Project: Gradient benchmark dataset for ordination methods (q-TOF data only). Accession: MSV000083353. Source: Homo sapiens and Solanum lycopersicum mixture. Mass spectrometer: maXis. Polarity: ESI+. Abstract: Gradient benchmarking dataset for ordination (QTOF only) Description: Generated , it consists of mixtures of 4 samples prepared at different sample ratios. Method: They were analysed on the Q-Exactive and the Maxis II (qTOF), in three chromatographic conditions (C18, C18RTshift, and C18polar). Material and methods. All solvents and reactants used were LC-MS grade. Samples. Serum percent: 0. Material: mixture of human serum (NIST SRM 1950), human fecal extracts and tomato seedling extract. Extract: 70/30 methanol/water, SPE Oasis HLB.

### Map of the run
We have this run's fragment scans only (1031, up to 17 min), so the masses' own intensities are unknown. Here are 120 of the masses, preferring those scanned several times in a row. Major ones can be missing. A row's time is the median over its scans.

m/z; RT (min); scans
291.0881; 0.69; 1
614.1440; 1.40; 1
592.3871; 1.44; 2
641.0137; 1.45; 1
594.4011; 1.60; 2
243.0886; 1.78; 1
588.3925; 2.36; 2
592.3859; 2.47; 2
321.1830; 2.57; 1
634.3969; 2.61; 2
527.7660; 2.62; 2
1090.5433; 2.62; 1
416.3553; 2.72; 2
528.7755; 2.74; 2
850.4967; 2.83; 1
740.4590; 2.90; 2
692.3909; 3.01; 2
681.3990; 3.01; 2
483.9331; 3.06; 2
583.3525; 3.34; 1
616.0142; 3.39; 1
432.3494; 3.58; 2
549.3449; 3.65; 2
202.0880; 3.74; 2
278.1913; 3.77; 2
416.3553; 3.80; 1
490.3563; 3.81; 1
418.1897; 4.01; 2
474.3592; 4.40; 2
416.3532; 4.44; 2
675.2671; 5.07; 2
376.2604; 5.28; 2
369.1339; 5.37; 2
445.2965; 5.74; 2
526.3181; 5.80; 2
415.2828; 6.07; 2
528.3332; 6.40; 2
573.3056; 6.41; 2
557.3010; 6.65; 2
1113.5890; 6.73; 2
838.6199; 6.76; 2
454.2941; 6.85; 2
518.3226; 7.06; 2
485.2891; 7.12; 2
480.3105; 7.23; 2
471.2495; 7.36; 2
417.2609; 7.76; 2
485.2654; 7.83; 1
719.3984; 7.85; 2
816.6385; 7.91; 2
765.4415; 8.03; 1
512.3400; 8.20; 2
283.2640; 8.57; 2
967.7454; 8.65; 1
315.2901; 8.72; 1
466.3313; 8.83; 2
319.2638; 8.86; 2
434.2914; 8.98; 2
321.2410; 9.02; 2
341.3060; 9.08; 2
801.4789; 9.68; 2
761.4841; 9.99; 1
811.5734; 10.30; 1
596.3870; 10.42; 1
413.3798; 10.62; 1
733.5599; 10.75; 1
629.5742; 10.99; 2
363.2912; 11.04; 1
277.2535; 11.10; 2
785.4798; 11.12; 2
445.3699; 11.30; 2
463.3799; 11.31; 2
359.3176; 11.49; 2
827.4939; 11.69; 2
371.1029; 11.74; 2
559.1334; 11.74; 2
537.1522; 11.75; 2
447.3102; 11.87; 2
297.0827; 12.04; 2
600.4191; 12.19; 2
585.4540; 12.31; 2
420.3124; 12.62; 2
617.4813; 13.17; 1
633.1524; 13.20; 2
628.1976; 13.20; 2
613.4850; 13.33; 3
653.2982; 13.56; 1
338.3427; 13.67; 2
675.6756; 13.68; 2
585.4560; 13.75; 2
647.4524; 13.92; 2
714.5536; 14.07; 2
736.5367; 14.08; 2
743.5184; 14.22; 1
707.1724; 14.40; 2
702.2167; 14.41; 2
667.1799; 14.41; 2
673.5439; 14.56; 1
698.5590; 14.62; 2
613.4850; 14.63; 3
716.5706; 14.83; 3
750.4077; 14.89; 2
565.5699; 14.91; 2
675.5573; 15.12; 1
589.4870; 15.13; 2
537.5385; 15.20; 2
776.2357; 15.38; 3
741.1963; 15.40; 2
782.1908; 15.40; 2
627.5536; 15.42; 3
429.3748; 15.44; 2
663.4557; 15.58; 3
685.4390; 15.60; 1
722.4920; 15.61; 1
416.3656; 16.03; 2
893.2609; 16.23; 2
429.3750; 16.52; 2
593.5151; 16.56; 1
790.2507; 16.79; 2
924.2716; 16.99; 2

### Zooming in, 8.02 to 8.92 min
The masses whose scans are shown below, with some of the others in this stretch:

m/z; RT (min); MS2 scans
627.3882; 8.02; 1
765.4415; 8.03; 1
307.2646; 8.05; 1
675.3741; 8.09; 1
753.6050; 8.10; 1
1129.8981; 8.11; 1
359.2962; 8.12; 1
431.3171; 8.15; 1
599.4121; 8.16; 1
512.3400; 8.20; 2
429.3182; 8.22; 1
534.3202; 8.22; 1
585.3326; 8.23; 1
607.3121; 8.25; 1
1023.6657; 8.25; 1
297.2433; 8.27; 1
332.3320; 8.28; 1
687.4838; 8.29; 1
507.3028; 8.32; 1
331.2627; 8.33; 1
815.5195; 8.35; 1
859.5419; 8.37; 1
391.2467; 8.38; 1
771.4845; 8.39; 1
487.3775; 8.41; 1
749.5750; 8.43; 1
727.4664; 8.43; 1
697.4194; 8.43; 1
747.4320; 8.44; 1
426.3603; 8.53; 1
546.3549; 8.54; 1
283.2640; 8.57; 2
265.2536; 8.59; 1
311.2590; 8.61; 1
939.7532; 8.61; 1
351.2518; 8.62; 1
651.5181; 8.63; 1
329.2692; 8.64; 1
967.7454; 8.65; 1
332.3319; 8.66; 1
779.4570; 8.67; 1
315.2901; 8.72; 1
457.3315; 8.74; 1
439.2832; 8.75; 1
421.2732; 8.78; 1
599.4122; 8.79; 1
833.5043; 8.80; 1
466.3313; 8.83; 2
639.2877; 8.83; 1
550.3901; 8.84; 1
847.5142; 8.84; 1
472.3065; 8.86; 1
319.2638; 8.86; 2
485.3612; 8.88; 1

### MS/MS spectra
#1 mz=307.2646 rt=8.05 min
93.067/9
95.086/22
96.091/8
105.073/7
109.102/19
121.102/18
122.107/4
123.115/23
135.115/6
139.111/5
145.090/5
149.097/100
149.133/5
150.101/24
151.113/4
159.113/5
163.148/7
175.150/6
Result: Best ion formula, uncertain: C20H35O2+. A better scan would help confirm this. Confidence 0.87.
Peak formulas, by exact mass: 95.086 C7H11+; 109.102 C8H13+; 121.102 C9H13+; 149.097 C10H13O+; 149.133 C11H17+; 163.148 C12H19+

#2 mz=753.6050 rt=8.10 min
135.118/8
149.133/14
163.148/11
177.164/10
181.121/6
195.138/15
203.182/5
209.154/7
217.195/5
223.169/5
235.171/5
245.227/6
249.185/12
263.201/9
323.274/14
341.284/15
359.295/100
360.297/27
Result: The ion is C48H81O6+. Confidence 1.00. Class: Steroids and steroid derivatives.
Peak formulas, by exact mass: 135.118 C10H15+; 149.133 C11H17+; 163.148 C12H19+; 177.164 C13H21+; 195.138 C12H19O2+; 209.154 C13H21O2+; 217.195 C16H25+; 223.169 C14H23O2+; 245.227 C18H29+; 249.185 C16H25O2+; 263.201 C17H27O2+; 323.274 C24H35+; 341.284 C24H37O+; 359.295 C24H39O2+

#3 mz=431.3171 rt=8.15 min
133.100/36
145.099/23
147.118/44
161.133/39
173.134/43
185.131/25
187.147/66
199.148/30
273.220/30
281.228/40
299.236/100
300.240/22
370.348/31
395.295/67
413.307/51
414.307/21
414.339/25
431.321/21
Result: The ion is C27H43O4+. A better scan would help confirm this.

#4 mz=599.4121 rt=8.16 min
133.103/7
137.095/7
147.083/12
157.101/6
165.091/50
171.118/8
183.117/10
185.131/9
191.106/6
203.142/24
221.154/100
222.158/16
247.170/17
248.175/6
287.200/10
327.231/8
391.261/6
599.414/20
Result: Best ion formula, uncertain: C40H55O4+. Confidence 0.76.
Peak formulas, by exact mass: 157.101 C12H13+; 165.091 C10H13O2+; 183.117 C14H15+; 191.106 C12H15O2+; 221.154 C14H21O2+; 247.170 C16H23O2+; 287.200 C19H27O2+; 327.231 C22H31O2+; 599.414 C40H55O4+ precursor

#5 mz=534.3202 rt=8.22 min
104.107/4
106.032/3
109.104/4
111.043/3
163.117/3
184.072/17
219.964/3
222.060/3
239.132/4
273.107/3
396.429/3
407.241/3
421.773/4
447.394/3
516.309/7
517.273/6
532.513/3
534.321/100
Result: The ion is C26H49NO8P+. A better scan would help confirm this.

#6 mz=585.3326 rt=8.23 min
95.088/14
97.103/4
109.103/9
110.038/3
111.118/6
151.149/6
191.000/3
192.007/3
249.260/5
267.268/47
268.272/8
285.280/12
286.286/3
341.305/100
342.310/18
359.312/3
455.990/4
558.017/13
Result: Tentatively the lipid SQMG 18:0 (C27H52O11S, [M+H]+). A better scan would help confirm this. Confidence 0.69.
Peak formulas, by exact mass: 111.118 C8H15+; 151.149 C11H19+; 267.268 C18H35O+; 285.280 C18H37O2+; 341.305 C21H41O3+

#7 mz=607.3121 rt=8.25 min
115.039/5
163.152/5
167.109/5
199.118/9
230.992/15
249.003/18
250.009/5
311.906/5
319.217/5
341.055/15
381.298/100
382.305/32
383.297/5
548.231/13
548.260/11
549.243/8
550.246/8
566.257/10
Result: Tentatively the lipid SQMG 18:0 (C27H52O11S, [M+Na]+). A better scan would help confirm this. Confidence 0.66.
Peak formulas, by exact mass: 115.039 C5H7O3+; 341.055 C11H17O10S+

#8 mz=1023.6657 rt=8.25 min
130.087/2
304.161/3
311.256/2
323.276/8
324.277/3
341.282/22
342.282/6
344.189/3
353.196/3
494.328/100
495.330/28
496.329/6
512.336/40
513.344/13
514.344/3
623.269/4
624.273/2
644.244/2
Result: Best ion formula, uncertain: C62H91N2O10+. Confidence 0.90.
Peak formulas, by exact mass: 341.282 C19H37N2O3+; 494.328 C31H44NO4+; 512.336 C31H46NO5+; 513.344 C28H49O8+

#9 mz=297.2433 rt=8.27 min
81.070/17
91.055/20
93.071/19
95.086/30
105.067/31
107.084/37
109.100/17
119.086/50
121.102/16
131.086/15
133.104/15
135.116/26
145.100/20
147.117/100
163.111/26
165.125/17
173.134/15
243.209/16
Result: Ion C18H33O3+, likely [M+H]+ of C18H32O3; structure open. Confidence 0.78.
Peak formulas, by exact mass: 81.070 C6H9+; 91.055 C7H7+; 95.086 C7H11+; 119.086 C9H11+; 131.086 C10H11+; 135.116 C10H15+; 147.117 C11H15+; 163.111 C11H15O+

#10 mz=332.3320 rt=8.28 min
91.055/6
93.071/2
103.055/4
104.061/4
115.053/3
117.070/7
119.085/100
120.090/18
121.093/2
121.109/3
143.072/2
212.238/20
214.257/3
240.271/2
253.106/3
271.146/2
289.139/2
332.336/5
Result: [M]+ of C23H42N; a weak lead is dodecyl-[(4-ethylphenyl)methyl]-dimethylazanium, CCCCCCCCCCCC[N+](C)(C)Cc1ccc(CC)cc1 or something close to it. A better scan would help confirm this. Confidence 0.67.
Peak formulas, by exact mass: 91.055 C7H7+; 103.055 C8H7+; 117.070 C9H9+; 119.085 C9H11+; 212.238 C14H30N+

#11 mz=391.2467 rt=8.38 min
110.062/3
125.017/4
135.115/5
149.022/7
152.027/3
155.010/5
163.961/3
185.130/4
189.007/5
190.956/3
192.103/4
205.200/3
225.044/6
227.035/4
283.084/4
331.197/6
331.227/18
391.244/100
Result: Best ion formula, uncertain: C21H36NaO5+.

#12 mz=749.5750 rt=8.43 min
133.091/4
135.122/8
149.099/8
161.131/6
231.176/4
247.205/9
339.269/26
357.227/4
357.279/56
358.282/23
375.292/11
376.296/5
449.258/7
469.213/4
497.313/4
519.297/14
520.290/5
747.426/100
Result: Best ion formula, uncertain: C48H77O6+.

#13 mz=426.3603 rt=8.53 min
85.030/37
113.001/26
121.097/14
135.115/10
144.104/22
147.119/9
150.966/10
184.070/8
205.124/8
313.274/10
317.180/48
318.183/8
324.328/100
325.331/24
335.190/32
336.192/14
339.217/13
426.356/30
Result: Best ion formula, uncertain: C25H48NO4+. Some main peaks are unassigned, so the spectrum may be mixed.

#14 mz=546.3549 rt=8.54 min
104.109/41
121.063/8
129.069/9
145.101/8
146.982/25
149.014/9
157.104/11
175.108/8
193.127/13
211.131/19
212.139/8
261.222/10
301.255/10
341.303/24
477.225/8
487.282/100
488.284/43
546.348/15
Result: Probably LPC 18:0, C26H54NO7P, as [M+Na]+. Confidence 0.72.
Peak formulas, by exact mass: 121.063 C6H10NaO+; 145.101 C11H13+; 146.982 C2H5NaO4P+; 211.131 C10H20NaO3+; 261.222 C18H29O+; 487.282 C23H45NaO7P+ (C3H9N lost); 546.348 C26H54NNaO7P+ precursor

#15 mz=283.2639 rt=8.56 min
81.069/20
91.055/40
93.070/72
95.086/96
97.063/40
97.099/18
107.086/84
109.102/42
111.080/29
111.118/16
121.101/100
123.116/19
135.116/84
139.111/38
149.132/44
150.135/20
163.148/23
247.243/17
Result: Ion C18H35O2+, likely [M+H]+ of C18H34O2; structure open. Confidence 0.86. Class: Fatty Acyls.
Peak formulas, by exact mass: 81.069 C6H9+; 91.055 C7H7+; 93.070 C7H9+; 95.086 C7H11+; 107.086 C8H11+; 109.102 C8H13+; 111.080 C7H11O+; 111.118 C8H15+; 121.101 C9H13+; 123.116 C9H15+; 135.116 C10H15+; 139.111 C9H15O+; 149.132 C11H17+; 247.243 C18H31+ (2 H2O lost)

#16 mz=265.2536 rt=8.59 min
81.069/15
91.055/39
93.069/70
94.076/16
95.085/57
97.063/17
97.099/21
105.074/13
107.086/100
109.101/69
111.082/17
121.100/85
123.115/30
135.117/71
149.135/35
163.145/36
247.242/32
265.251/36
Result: Elutes with scan 15, and the two masses fit one molecule, C18H34O2, as [M+H]+ there and [M+H-H2O]+ here. The ion is then C18H33O+.
Peak formulas, by exact mass: 91.055 C7H7+; 93.069 C7H9+; 95.085 C7H11+; 107.086 C8H11+; 109.101 C8H13+; 121.100 C9H13+; 135.117 C10H15+; 247.242 C18H31+ (H2O lost); 265.251 C18H33O+ precursor

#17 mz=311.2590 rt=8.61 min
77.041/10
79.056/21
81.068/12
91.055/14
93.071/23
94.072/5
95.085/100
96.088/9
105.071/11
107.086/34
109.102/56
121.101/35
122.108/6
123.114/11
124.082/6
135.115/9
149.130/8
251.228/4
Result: The ion is C19H35O3+. This ion alone may not settle the call. Confidence 0.97.
Peak formulas, by exact mass: 93.071 C7H9+; 95.085 C7H11+; 107.086 C8H11+; 109.102 C8H13+; 121.101 C9H13+

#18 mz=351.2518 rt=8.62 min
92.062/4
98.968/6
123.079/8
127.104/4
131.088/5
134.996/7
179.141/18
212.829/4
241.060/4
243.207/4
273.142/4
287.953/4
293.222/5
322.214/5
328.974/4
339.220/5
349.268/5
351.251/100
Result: The ion is C19H36NaO4+. This ion alone may not settle the call.

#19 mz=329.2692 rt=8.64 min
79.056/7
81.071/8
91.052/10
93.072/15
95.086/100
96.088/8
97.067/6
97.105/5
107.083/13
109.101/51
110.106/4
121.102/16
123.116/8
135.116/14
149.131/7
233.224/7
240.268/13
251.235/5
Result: [M+H]+ of C19H36O4; a weak lead is Avocadene 1-acetate, C=CCCCCCCCCCCCC(O)CC(O)COC(C)=O or something close to it. A better scan would help confirm this. Confidence 0.62.
Peak formulas, by exact mass: 95.086 C7H11+; 109.101 C8H13+; 121.102 C9H13+; 123.116 C9H15+; 135.116 C10H15+

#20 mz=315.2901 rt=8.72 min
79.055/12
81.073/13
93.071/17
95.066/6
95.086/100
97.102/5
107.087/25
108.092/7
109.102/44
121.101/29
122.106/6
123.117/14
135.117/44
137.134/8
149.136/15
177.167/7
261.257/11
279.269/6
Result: Best ion formula, uncertain: C19H39O3+. This ion alone may not settle the call. Confidence 0.64.
Peak formulas, by exact mass: 93.071 C7H9+; 95.086 C7H11+; 97.102 C7H13+; 109.102 C8H13+; 121.101 C9H13+; 123.117 C9H15+; 135.117 C10H15+; 279.269 C19H35O+ (2 H2O lost)

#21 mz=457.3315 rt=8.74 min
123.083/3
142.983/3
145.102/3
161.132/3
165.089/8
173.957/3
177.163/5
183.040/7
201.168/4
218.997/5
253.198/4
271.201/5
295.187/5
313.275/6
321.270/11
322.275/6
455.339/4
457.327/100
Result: By mass alone: 161.132 C12H17+.

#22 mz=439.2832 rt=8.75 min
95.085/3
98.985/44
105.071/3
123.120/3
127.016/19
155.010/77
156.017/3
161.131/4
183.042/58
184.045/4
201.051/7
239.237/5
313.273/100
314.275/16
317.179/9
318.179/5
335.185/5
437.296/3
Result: [M+H]+ of C21H43O7P; a weak lead is CCCCCCCCCCCCCCCC(=O)OCC(O)COP(=O)(O)OCC or something close to it. Confidence 0.53.
Structure candidates for C21H43O7P [M+H]+, most likely first: CCCCCCCCCCCCCCCC(=O)OCC(O)COP(=O)(O)OCC: 0.39; CCCCCCCCCCCCCCCC(=O)OCC(O)COP(=O)(OC)OC: 0.07; something else: 0.54
Peak formulas, by exact mass: 98.985 H4O4P+; 127.016 C2H8O4P+; 155.010 C3H8O5P+; 183.042 C5H12O5P+; 201.051 C5H14O6P+; 239.237 C16H31O+; 313.273 C19H37O3+

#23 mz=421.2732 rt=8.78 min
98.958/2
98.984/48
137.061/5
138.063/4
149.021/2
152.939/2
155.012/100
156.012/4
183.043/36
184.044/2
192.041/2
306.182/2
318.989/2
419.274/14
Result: Comes out with scan 22, and together they fit one molecule, C21H43O7P, as [M+H]+ there and [M+H-H2O]+ here. The ion is then C21H42O6P+.
Structure candidates for C21H41O6P [M+H]+, most likely first: CPA(18:0/0:0), CCCCCCCCCCCCCCCCCC(=O)OCC1COP(=O)(O)O1: 0.22; CCCCCCCC=CCCCCCCCCC1OCC(COP(=O)(O)O)O1: 0.06; CCCCCCCCC=CCCCCCCCC1OCC(COP(=O)(O)O)O1: 0.05; CCCCCCCCCCCCCCCC(=O)OC=CCOP(=O)(O)OCC: 0.03; something else: 0.64
Peak formulas, by exact mass: 98.984 H4O4P+; 155.012 C3H8O5P+

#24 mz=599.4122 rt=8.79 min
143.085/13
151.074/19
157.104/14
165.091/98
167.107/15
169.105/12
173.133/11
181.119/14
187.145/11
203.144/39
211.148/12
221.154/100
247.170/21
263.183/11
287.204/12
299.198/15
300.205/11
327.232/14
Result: Best ion formula, uncertain: C40H55O4+. Confidence 0.53.
Peak formulas, by exact mass: 143.085 C11H11+; 165.091 C10H13O2+; 167.107 C10H15O2+; 173.133 C13H17+; 203.144 C14H19O+; 211.148 C16H19+; 221.154 C14H21O2+; 247.170 C16H23O2+; 327.232 C22H31O2+

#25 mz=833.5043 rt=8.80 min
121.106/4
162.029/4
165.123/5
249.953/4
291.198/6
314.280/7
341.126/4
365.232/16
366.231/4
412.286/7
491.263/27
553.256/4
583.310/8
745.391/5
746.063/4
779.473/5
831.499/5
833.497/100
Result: Losses from the precursor: 3 H2O to 779.473.

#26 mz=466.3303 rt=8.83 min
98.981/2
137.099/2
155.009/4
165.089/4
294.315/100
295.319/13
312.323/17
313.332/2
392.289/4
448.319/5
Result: Formula candidates: C25H44N3O5+ 0.53. If right, neutral C25H43N3O5, [M+H]+. Assuming C25H44N3O5+: assigned ions: 448.319 C25H42N3O4+, 392.289 C22H38N3O3+, 294.315 C20H40N+. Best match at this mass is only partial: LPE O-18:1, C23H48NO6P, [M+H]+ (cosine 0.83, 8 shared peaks).

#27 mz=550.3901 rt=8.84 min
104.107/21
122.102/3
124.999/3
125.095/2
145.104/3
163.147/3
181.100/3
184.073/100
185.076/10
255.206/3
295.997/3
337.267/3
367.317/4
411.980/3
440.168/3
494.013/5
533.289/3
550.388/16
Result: lysophosphatidylcholine; LPC 20:1; C28H56NO7P; [M+H]+.
Peak formulas, by exact mass: 104.107 C5H14NO+; 184.073 C5H15NO4P+; 550.388 C28H57NO7P+ precursor

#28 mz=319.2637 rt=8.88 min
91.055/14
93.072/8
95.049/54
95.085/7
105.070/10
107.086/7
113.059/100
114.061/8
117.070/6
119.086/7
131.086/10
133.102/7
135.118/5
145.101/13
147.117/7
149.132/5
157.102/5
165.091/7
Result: The ion is C21H35O2+. Confidence 0.98.
Peak formulas, by exact mass: 91.055 C7H7+; 95.049 C6H7O+; 95.085 C7H11+; 105.070 C8H9+; 107.086 C8H11+; 113.059 C6H9O2+; 117.070 C9H9+; 119.086 C9H11+; 131.086 C10H11+; 133.102 C10H13+; 135.118 C10H15+; 145.101 C11H13+; 147.117 C11H15+; 149.132 C11H17+; 157.102 C12H13+; 165.091 C10H13O2+

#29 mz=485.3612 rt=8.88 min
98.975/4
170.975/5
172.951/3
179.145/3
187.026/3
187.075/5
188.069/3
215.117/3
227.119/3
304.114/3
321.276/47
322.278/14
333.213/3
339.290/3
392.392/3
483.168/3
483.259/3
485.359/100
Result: Ion C29H50NaO4+, likely [M+Na]+ of C29H50O4; structure open. This ion alone may not settle the call. Confidence 0.88.
Peak formulas, by exact mass: 187.075 C12H11O2+; 321.276 C19H38NaO2+; 339.290 C21H39O3+; 485.359 C29H50NaO4+ precursor

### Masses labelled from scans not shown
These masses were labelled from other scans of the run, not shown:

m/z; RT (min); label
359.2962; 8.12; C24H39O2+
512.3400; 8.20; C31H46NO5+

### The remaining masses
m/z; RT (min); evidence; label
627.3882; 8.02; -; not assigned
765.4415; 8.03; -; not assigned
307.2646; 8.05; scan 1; tentatively C20H35O2+
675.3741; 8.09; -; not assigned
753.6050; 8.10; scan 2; C48H81O6+
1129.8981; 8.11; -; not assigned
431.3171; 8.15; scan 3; probably C27H43O4+
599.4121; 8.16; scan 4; tentatively C40H55O4+
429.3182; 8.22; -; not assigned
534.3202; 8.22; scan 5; probably C26H49NO8P+
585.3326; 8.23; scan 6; tentatively SQMG 18:0, C27H52O11S [M+H]+
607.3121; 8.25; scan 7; tentatively SQMG 18:0, C27H52O11S [M+Na]+
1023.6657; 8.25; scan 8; tentatively C62H91N2O10+
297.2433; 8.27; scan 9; probably C18H32O3 [M+H]+
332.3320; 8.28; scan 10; tentatively dodecyl-[(4-ethylphenyl)methyl]-dimethylazanium or an isomer, C23H42N [M]+, usually a lab contaminant
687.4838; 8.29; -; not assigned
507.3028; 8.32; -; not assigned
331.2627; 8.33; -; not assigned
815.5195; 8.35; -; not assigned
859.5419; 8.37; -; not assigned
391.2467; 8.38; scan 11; tentatively C21H36NaO5+
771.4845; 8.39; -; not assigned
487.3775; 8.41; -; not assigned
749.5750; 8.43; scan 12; tentatively C48H77O6+
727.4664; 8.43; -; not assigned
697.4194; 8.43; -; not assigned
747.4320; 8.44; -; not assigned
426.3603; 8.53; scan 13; tentatively C25H48NO4+ (the spectrum may be mixed)
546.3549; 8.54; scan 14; likely LPC 18:0, C26H54NO7P [M+Na]+
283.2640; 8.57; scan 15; probably C18H34O2 [M+H]+
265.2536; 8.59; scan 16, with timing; probably [M+H-H2O]+ of the molecule that gives 283.2640 (C18H34O2)
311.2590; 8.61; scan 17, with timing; probably [M+H-H2O]+ of the molecule that gives 329.2692 (tentatively Avocadene 1-acetate or an isomer)
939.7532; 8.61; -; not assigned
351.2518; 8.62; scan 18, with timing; probably [M+Na]+ of the molecule that gives 329.2692 (tentatively Avocadene 1-acetate or an isomer)
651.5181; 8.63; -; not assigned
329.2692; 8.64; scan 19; tentatively Avocadene 1-acetate or an isomer, C19H36O4 [M+H]+
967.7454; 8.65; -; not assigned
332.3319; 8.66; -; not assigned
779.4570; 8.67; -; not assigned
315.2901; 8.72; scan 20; tentatively C19H39O3+
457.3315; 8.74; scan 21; not assigned
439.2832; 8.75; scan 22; tentatively CCCCCCCCCCCCCCCC(=O)OCC(O)COP(=O)(O)OCC or an isomer, C21H43O7P [M+H]+
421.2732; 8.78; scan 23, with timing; probably [M+H-H2O]+ of the molecule that gives 439.2832 (tentatively CCCCCCCCCCCCCCCC(=O)OCC(O)COP(=O)(O)OCC or an isomer)
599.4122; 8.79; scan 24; tentatively C40H55O4+
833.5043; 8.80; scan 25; not assigned
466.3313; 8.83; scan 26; not assigned
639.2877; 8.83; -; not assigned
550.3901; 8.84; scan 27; LPC 20:1, C28H56NO7P [M+H]+
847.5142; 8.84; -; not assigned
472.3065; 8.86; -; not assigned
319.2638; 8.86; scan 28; C21H35O2+
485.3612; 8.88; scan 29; probably C29H50O4 [M+Na]+

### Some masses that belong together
- At 8.57 min, 2 masses probably come from one molecule, C18H34O2: 283.2640 [M+H]+ and 265.2536 [M+H-H2O]+.
- At 8.64 min, 3 masses probably come from one molecule, tentatively Avocadene 1-acetate or an isomer (C19H36O4): 329.2692 [M+H]+, 351.2518 [M+Na]+ and 311.2590 [M+H-H2O]+.
- At 8.75 min, 2 masses probably come from one molecule, tentatively CCCCCCCCCCCCCCCC(=O)OCC(O)COP(=O)(O)OCC or an isomer (C21H43O7P): 439.2832 [M+H]+ and 421.2732 [M+H-H2O]+.